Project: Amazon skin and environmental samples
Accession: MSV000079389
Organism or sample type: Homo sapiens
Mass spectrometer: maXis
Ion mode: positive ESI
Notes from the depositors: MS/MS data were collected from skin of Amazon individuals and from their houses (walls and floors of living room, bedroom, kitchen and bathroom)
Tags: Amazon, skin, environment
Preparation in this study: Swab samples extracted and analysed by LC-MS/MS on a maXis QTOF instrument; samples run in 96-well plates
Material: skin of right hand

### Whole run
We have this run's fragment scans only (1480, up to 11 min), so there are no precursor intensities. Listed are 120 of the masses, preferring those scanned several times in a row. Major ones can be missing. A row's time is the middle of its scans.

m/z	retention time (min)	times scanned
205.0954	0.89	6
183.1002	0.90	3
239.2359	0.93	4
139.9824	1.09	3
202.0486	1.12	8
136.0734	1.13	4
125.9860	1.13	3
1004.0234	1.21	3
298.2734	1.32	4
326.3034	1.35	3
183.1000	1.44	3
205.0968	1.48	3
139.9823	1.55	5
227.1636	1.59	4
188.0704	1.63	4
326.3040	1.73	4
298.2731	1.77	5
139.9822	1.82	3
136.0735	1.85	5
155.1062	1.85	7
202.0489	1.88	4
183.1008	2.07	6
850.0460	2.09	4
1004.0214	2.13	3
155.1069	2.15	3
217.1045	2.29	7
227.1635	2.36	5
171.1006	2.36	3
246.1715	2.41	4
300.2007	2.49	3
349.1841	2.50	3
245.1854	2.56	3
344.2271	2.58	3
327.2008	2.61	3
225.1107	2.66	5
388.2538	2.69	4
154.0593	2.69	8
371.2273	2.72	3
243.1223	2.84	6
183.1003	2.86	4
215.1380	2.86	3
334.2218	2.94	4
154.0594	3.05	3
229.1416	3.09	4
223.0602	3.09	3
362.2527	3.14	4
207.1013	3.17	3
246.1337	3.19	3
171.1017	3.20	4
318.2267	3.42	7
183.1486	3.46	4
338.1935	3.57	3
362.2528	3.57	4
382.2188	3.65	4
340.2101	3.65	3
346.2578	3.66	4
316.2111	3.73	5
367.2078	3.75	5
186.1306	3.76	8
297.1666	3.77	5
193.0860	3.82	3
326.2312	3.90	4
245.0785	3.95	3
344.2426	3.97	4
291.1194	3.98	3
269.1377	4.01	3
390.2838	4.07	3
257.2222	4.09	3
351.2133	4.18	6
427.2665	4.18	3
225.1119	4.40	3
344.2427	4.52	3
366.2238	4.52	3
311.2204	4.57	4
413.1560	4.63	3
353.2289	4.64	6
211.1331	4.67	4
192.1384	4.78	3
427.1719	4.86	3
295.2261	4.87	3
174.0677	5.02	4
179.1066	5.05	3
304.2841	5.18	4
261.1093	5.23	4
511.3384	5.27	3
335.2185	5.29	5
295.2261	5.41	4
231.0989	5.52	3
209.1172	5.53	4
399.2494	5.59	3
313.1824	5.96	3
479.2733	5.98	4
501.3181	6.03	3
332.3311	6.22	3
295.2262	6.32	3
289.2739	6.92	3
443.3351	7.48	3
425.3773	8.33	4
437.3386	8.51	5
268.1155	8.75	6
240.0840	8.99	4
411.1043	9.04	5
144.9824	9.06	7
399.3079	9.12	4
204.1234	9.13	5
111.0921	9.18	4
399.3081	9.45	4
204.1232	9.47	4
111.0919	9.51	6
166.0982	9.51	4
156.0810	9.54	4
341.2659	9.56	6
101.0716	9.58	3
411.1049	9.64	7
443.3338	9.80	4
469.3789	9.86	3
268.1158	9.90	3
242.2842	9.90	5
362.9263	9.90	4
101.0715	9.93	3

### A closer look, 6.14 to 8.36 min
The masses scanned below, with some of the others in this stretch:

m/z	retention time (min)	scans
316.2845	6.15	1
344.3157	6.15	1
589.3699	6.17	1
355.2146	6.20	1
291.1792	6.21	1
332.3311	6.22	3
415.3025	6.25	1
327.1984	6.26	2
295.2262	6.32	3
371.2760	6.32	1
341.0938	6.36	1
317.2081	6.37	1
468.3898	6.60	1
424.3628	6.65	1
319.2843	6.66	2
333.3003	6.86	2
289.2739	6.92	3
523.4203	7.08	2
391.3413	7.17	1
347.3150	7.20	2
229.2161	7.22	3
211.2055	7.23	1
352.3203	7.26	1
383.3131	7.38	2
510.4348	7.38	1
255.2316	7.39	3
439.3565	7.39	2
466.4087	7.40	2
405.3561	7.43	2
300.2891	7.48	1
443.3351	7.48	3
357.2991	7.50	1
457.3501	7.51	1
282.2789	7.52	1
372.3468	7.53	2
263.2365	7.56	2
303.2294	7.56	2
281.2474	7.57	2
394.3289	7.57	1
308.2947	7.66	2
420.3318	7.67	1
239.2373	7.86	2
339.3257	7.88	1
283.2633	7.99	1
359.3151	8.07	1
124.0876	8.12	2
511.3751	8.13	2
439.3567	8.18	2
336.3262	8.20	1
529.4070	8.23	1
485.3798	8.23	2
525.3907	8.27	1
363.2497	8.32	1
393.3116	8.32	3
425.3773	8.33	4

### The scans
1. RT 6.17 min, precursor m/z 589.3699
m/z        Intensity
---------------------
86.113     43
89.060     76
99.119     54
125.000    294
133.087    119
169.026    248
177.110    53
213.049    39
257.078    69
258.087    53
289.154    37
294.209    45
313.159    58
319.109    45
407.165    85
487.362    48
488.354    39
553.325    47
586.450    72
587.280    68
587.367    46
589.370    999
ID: Small ions: 133.087 C6H13O3+, 89.060 C4H9O2+. Often a marker: 133.087 (polyethylene glycol unit), 89.060 (polyethylene glycol unit); isomers are possible.

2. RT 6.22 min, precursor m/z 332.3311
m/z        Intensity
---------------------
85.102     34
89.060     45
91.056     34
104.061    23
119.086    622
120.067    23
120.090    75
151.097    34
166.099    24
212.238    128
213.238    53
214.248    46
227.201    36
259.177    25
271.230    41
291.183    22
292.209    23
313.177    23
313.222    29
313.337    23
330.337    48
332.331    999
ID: The ion is C23H42N+. Confidence 0.94.
Peaks: 119.086 C9H11+; 212.238 C14H30N+ (loss of C9H12); 332.331 precursor

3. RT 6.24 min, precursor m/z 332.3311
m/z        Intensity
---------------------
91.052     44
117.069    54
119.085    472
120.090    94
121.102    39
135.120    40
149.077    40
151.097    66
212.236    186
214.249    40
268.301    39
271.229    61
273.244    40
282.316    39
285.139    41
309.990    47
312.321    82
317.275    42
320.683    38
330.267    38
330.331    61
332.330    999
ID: The ion is C23H42N+. Confidence 0.95.
Peaks: 117.069 C9H9+; 119.085 C9H11+; 121.102 C9H13+; 212.236 C14H30N+ (loss of C9H12); 268.301 C18H38N+ (loss of C5H4); 282.316 C19H40N+ (loss of C4H2); 332.330 precursor

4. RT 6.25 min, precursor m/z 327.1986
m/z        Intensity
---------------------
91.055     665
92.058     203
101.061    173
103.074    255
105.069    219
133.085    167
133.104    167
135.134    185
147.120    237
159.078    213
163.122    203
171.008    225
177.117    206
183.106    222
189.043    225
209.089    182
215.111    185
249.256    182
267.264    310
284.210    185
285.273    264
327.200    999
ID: Tentative composition C18H31O3S+.

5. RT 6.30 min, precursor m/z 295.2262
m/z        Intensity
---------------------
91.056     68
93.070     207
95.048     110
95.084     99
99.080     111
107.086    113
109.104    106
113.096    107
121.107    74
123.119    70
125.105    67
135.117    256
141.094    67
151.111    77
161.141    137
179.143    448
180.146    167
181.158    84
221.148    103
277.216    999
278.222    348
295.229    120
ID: Ion C18H31O3+, likely [M+H]+ of C18H30O3; structure open. Confidence 0.90.
Peaks: 93.070 C7H9+; 95.048 C6H7O+; 99.080 C6H11O+ (loss of C12H20O2); 107.086 C8H11+ (loss of C10H20O3); 113.096 C7H13O+ (loss of C11H18O2); 135.117 C10H15+ (loss of C8H16O3); 151.111 C10H15O+ (loss of C8H16O2); 179.143 C12H19O+ (loss of C6H12O2); 181.158 C12H21O+ (loss of C6H10O2); 277.216 C18H29O2+ (loss of H2O); 295.229 precursor

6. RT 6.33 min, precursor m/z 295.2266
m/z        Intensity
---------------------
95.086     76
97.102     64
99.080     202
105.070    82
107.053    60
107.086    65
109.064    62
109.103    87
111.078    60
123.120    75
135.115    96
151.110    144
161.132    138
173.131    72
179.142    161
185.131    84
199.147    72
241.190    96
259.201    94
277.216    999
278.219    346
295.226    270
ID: The ion is C18H31O3+. Confidence 1.00.
Peaks: 95.086 C7H11+; 99.080 C6H11O+ (loss of C12H20O2); 105.070 C8H9+ (loss of C10H22O3); 107.086 C8H11+ (loss of C10H20O3); 109.064 C7H9O+ (loss of C11H22O2); 161.132 C12H17+ (loss of C6H14O3); 179.142 C12H19O+ (loss of C6H12O2); 199.147 C15H19+; 277.216 C18H29O2+ (loss of H2O); 295.226 precursor

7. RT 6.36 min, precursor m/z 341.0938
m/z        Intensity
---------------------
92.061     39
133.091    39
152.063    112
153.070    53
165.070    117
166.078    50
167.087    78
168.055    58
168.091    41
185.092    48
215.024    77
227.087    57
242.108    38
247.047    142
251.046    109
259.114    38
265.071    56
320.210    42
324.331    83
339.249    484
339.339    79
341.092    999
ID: Tentative composition C19H18O4P+.

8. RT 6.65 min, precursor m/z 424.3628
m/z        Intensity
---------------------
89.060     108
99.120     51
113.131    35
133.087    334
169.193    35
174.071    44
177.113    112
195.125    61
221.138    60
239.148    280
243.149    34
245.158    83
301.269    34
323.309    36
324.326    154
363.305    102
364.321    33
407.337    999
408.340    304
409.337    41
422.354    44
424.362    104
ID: [M+NH4]+ of C22H46O6; probably Laureth-5, CCCCCCCCCCCCOCCOCCOCCOCCOCCO or a near isomer. Confidence 0.77.
Peaks: 239.148 C10H23O6+ (loss of C12H27N); 324.326 C21H42NO+; 407.337 C22H47O6+ (loss of NH3)

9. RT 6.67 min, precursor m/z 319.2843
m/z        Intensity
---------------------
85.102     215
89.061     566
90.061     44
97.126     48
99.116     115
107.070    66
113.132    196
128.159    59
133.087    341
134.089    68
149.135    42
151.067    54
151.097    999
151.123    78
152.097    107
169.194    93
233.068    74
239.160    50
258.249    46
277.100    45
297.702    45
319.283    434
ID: Small ions: 169.194 C12H25+, 151.123 C9H15N2+, 113.132 C8H17+, 107.070 C4H11O3+, 99.116 C7H15+, 85.102 C6H13+.

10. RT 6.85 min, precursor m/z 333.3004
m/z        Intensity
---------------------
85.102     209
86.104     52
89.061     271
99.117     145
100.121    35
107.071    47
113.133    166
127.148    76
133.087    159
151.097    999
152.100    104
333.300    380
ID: Tentatively 2-[2-(2-tridecoxyethoxy)ethoxy]ethanol, CCCCCCCCCCCCCOCCOCCOCCO or a related isomer (C19H40O4, [M+H]+). Confidence 0.51.
Ranked candidates for C19H40O4 [M+H]+: 0.41 2-[2-(2-tridecoxyethoxy)ethoxy]ethanol, CCCCCCCCCCCCCOCCOCCOCCO; 0.59 none of these
Peaks: 85.102 C6H13+; 99.117 C7H15+; 107.071 C4H11O3+; 113.133 C8H17+; 127.148 C9H19+; 151.097 C6H15O4+ (loss of C13H26); 333.300 precursor

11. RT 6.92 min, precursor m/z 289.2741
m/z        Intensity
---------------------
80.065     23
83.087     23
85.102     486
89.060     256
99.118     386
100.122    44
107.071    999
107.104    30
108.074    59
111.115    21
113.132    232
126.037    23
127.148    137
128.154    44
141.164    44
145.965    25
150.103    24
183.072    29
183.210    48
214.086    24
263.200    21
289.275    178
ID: Ion C17H37O3+, likely [M+H]+ of C17H36O3; structure open. Confidence 0.95.
Ranked candidates for C17H36O3 [M+H]+: 0.39 2-(2-tridecoxyethoxy)ethanol, CCCCCCCCCCCCCOCCOCCO; 0.04 2-[2-(11-methyldodecoxy)ethoxy]ethanol, CC(C)CCCCCCCCCCOCCOCCO; 0.57 none of these
Peaks: 85.102 C6H13+; 99.118 C7H15+ (loss of C10H22O3); 107.071 C4H11O3+ (loss of C13H26); 113.132 C8H17+ (loss of C9H20O3); 127.148 C9H19+ (loss of C8H18O3); 141.164 C10H21+ (loss of C7H16O3); 183.210 C13H27+ (loss of C4H10O3); 289.275 precursor

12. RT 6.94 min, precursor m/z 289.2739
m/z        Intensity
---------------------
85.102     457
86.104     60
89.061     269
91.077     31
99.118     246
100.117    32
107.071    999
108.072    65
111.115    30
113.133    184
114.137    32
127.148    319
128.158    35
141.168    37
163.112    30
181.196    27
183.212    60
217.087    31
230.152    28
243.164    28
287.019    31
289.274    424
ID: Ion C17H37O3+, likely [M+H]+ of C17H36O3; structure open. Confidence 0.95.
Ranked candidates for C17H36O3 [M+H]+: 0.39 2-(2-tridecoxyethoxy)ethanol, CCCCCCCCCCCCCOCCOCCO; 0.04 2-[2-(11-methyldodecoxy)ethoxy]ethanol, CC(C)CCCCCCCCCCOCCOCCO; 0.57 none of these
Peaks: 85.102 C6H13+; 107.071 C4H11O3+ (loss of C13H26); 113.133 C8H17+ (loss of C9H20O3); 127.148 C9H19+ (loss of C8H18O3); 183.212 C13H27+ (loss of C4H10O3); 289.274 precursor

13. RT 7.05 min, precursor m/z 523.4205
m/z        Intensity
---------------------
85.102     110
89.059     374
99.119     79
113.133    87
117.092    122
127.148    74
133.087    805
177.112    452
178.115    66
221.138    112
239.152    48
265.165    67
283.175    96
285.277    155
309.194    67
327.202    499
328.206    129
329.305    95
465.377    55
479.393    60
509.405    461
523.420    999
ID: Ion C28H59O8+, likely [M+H]+ of C28H58O8; structure open. Confidence 0.73.
Ranked candidates for C28H58O8 [M+H]+: 0.27 CCCCCCCCCCCCCCOCCOCCOCCOCCOCCOCCOCCO; 0.73 none of these
Peaks: 113.133 C8H17+; 117.092 C6H13O2+; 127.148 C9H19+; 265.165 C12H25O6+; 283.175 C12H27O7+; 327.202 C14H31O8+ (loss of C14H28); 329.305 C20H41O3+ (loss of C8H18O5); 465.377 C25H53O7+ (loss of C3H6O); 479.393 C26H55O7+ (loss of C2H4O); 509.405 C27H57O8+ (loss of CH2); 523.420 precursor

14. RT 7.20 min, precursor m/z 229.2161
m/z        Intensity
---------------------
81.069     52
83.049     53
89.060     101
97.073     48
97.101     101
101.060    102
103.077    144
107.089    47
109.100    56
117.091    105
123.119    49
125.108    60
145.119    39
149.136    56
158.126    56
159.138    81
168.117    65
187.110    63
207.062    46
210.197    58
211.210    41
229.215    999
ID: The ion is C14H29O2+.

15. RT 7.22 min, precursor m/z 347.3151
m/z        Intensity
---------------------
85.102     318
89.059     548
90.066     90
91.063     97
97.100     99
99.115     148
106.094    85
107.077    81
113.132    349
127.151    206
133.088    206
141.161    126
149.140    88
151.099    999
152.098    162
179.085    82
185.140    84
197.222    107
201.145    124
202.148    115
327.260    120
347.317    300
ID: Ion C20H43O4+, likely [M+H]+ of C20H42O4; structure open. Much of the strong signal is not assigned to this ion.

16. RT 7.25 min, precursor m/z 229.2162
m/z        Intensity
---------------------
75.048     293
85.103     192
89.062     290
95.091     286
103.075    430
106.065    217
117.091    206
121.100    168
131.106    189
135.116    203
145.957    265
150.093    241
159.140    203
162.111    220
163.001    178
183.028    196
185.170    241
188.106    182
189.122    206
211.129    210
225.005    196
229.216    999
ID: Tentative composition C14H29O2+. Much of the strong signal is not assigned to this ion.

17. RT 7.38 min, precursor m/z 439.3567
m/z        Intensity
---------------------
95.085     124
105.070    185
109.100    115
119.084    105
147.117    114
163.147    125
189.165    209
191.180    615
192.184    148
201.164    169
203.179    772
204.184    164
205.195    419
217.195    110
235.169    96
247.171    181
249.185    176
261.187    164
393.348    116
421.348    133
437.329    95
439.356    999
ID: The ion is C30H47O2+. Confidence 1.00. Likely class: Prenol lipids.
Peaks: 95.085 C7H11+; 105.070 C8H9+; 109.100 C8H13+; 147.117 C11H15+; 191.180 C14H23+; 201.164 C15H21+; 203.179 C15H23+; 205.195 C15H25+; 217.195 C16H25+; 235.169 C15H23O2+; 247.171 C16H23O2+ (loss of C14H24); 249.185 C16H25O2+ (loss of C14H22); 261.187 C17H25O2+ (loss of C13H22); 421.348 C30H45O+ (loss of H2O); 439.356 precursor

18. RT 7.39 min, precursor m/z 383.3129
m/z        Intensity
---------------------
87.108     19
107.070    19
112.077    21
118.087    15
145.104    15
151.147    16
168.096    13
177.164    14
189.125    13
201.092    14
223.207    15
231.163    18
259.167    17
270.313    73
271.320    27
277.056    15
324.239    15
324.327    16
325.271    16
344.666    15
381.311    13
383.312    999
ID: Neutral losses: C3H9N to 324.239. Small ions: 151.147 C11H19+, 118.087 C5H12NO2+, 107.070 C4H11O3+.

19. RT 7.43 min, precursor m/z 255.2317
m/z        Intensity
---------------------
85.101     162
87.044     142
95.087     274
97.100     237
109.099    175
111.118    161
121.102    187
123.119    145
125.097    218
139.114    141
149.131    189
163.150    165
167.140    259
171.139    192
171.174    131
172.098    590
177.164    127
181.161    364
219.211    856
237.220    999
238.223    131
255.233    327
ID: The ion is C16H31O2+. Confidence 1.00.
Peaks: 85.101 C6H13+ (loss of C10H18O2); 87.044 C4H7O2+ (loss of C12H24); 121.102 C9H13+; 125.097 C8H13O+ (loss of C8H18O); 171.139 C10H19O2+ (loss of C6H12); 171.174 C11H23O+ (loss of C5H8O); 177.164 C13H21+; 219.211 C16H27+ (loss of 2 H2O); 237.220 C16H29O+ (loss of H2O); 255.233 precursor

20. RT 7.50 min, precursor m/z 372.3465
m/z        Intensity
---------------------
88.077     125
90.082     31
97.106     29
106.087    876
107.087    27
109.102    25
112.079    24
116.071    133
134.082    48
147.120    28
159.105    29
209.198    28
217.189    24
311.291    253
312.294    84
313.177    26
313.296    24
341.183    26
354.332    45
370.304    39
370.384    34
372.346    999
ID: Tentatively N,N-bis(2-hydroxyethyl)octadecanamide, CCCCCCCCCCCCCCCCCC(=O)N(CCO)CCO or a related isomer (C22H45NO3, [M+H]+). Confidence 0.67. Likely class: Fatty Acyls. This scan alone may not settle the call.
Peaks: 106.087 C4H12NO2+; 116.071 C5H10NO2+; 372.346 precursor

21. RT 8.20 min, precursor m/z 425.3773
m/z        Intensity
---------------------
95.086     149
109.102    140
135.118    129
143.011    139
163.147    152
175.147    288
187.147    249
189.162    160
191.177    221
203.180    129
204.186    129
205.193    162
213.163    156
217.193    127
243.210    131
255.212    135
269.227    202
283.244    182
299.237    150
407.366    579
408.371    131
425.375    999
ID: The ion is C30H49O+. Confidence 0.98.
Peaks: 95.086 C7H11+; 109.102 C8H13+; 135.118 C10H15+; 163.147 C12H19+; 175.147 C13H19+; 187.147 C14H19+; 203.180 C15H23+; 213.163 C16H21+; 243.210 C18H27+ (loss of C12H22O); 255.212 C19H27+ (loss of C11H22O); 269.227 C20H29+ (loss of C10H20O); 299.237 C21H31O+ (loss of C9H18); 407.366 C30H47+ (loss of H2O); 425.375 precursor

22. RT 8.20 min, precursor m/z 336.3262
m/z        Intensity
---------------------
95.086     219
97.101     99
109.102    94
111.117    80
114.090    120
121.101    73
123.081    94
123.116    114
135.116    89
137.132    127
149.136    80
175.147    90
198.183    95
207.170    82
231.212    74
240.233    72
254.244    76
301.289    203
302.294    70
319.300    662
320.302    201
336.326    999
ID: A weak lead: FA 22:2 amide, C22H41NO, [M+H]+. Confidence 0.75.
Peaks: 95.086 C7H11+; 97.101 C7H13+; 111.117 C8H15+; 121.101 C9H13+; 123.081 C8H11O+; 123.116 C9H15+; 135.116 C10H15+; 137.132 C10H17+ (loss of C12H25NO); 175.147 C13H19+; 240.233 C15H30NO+ (loss of C7H12); 301.289 C22H37+ (loss of H2O + NH3); 319.300 C22H39O+ (loss of NH3); 336.326 precursor

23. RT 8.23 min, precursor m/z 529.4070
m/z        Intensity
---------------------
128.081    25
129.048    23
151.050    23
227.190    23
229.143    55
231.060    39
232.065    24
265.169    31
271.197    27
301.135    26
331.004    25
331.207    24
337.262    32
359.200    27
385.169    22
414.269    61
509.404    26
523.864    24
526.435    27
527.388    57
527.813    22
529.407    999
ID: Tentative composition C28H58NaO7+. This ion alone may not settle the call.

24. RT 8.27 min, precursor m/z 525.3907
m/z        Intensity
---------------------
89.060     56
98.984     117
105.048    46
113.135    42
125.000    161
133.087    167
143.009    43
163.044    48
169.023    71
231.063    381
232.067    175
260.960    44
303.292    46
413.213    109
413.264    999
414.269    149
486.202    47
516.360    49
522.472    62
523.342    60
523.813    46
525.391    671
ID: Small ions: 169.023 C6H5N2O4+, 133.087 C6H13O3+, 89.060 C4H9O2+. Often a marker: 133.087 (polyethylene glycol unit); isomers are possible.

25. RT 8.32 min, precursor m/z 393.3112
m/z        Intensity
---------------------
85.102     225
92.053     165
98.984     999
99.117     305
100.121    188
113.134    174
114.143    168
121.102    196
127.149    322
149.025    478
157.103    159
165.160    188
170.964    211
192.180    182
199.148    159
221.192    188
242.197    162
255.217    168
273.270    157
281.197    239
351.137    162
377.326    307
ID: Small ions: 121.102 C9H13+, 99.117 C7H15+, 85.102 C6H13+.

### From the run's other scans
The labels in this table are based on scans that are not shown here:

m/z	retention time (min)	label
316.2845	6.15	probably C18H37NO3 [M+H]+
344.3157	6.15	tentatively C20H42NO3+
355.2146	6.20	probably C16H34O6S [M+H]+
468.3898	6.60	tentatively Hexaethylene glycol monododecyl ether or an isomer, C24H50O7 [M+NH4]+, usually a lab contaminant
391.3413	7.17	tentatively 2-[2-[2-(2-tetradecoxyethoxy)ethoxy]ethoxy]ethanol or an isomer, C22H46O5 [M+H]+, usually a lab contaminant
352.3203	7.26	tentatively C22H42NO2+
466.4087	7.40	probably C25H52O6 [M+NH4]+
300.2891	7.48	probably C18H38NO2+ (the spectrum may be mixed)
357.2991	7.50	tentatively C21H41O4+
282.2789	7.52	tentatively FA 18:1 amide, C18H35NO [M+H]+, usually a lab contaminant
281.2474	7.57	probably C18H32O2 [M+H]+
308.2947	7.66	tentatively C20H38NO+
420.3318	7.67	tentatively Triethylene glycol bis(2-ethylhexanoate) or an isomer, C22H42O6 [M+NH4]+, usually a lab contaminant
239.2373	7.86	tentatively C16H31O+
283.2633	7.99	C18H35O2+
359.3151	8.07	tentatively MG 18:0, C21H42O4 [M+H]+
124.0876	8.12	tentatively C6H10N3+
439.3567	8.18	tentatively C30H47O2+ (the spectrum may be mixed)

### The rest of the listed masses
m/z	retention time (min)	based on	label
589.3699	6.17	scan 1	unassigned
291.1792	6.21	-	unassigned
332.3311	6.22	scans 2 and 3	C23H42N+
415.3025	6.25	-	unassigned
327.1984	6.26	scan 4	tentatively C18H31O3S+
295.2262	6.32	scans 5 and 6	probably C18H30O3 [M+H]+
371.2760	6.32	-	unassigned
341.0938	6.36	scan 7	tentatively C19H18O4P+
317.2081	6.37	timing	probably [M+Na]+ of the molecule that gives 295.2262 (C18H30O3)
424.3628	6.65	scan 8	likely Laureth-5 or an isomer, C22H46O6 [M+NH4]+, usually a lab contaminant
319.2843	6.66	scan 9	unassigned
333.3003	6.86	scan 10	tentatively 2-[2-(2-tridecoxyethoxy)ethoxy]ethanol or an isomer, C19H40O4 [M+H]+, usually a lab contaminant
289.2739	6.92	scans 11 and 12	probably C17H36O3 [M+H]+
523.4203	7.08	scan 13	probably C28H58O8 [M+H]+
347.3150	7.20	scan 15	probably C20H42O4 [M+H]+ (the spectrum may be mixed)
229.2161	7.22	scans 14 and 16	probably C14H29O2+
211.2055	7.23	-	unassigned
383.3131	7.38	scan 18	unassigned
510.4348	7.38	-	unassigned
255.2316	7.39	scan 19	C16H31O2+
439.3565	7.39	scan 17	C30H47O2+
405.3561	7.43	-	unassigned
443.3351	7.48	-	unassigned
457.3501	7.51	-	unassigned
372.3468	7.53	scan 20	tentatively N,N-bis(2-hydroxyethyl)octadecanamide or an isomer, C22H45NO3 [M+H]+, usually a lab contaminant
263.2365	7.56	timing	probably [M+H-H2O]+ of the molecule that gives 281.2474 (C18H32O2)
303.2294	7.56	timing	probably [M+Na]+ of the molecule that gives 281.2474 (C18H32O2)
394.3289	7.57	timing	probably [M+Na]+ of the molecule that gives 372.3468 (tentatively N,N-bis(2-hydroxyethyl)octadecanamide or an isomer), usually a lab contaminant
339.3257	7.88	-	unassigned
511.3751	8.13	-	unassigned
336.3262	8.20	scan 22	tentatively FA 22:2 amide, C22H41NO [M+H]+, usually a lab contaminant
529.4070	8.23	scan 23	tentatively C28H58NaO7+
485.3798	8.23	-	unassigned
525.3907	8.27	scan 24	unassigned
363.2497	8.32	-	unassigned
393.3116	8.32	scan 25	unassigned
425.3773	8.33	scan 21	C30H49O+

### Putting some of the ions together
- At 6.32 min, 2 masses probably come from one molecule, C18H30O3: 295.2262 [M+H]+ and 317.2081 [M+Na]+.
- At 7.53 min, 2 masses probably come from one molecule, tentatively N,N-bis(2-hydroxyethyl)octadecanamide or an isomer (C22H45NO3), usually a lab contaminant: 372.3468 [M+H]+ and 394.3289 [M+Na]+.
- At 7.57 min, 3 masses probably come from one molecule, C18H32O2: 281.2474 [M+H]+, 303.2294 [M+Na]+ and 263.2365 [M+H-H2O]+.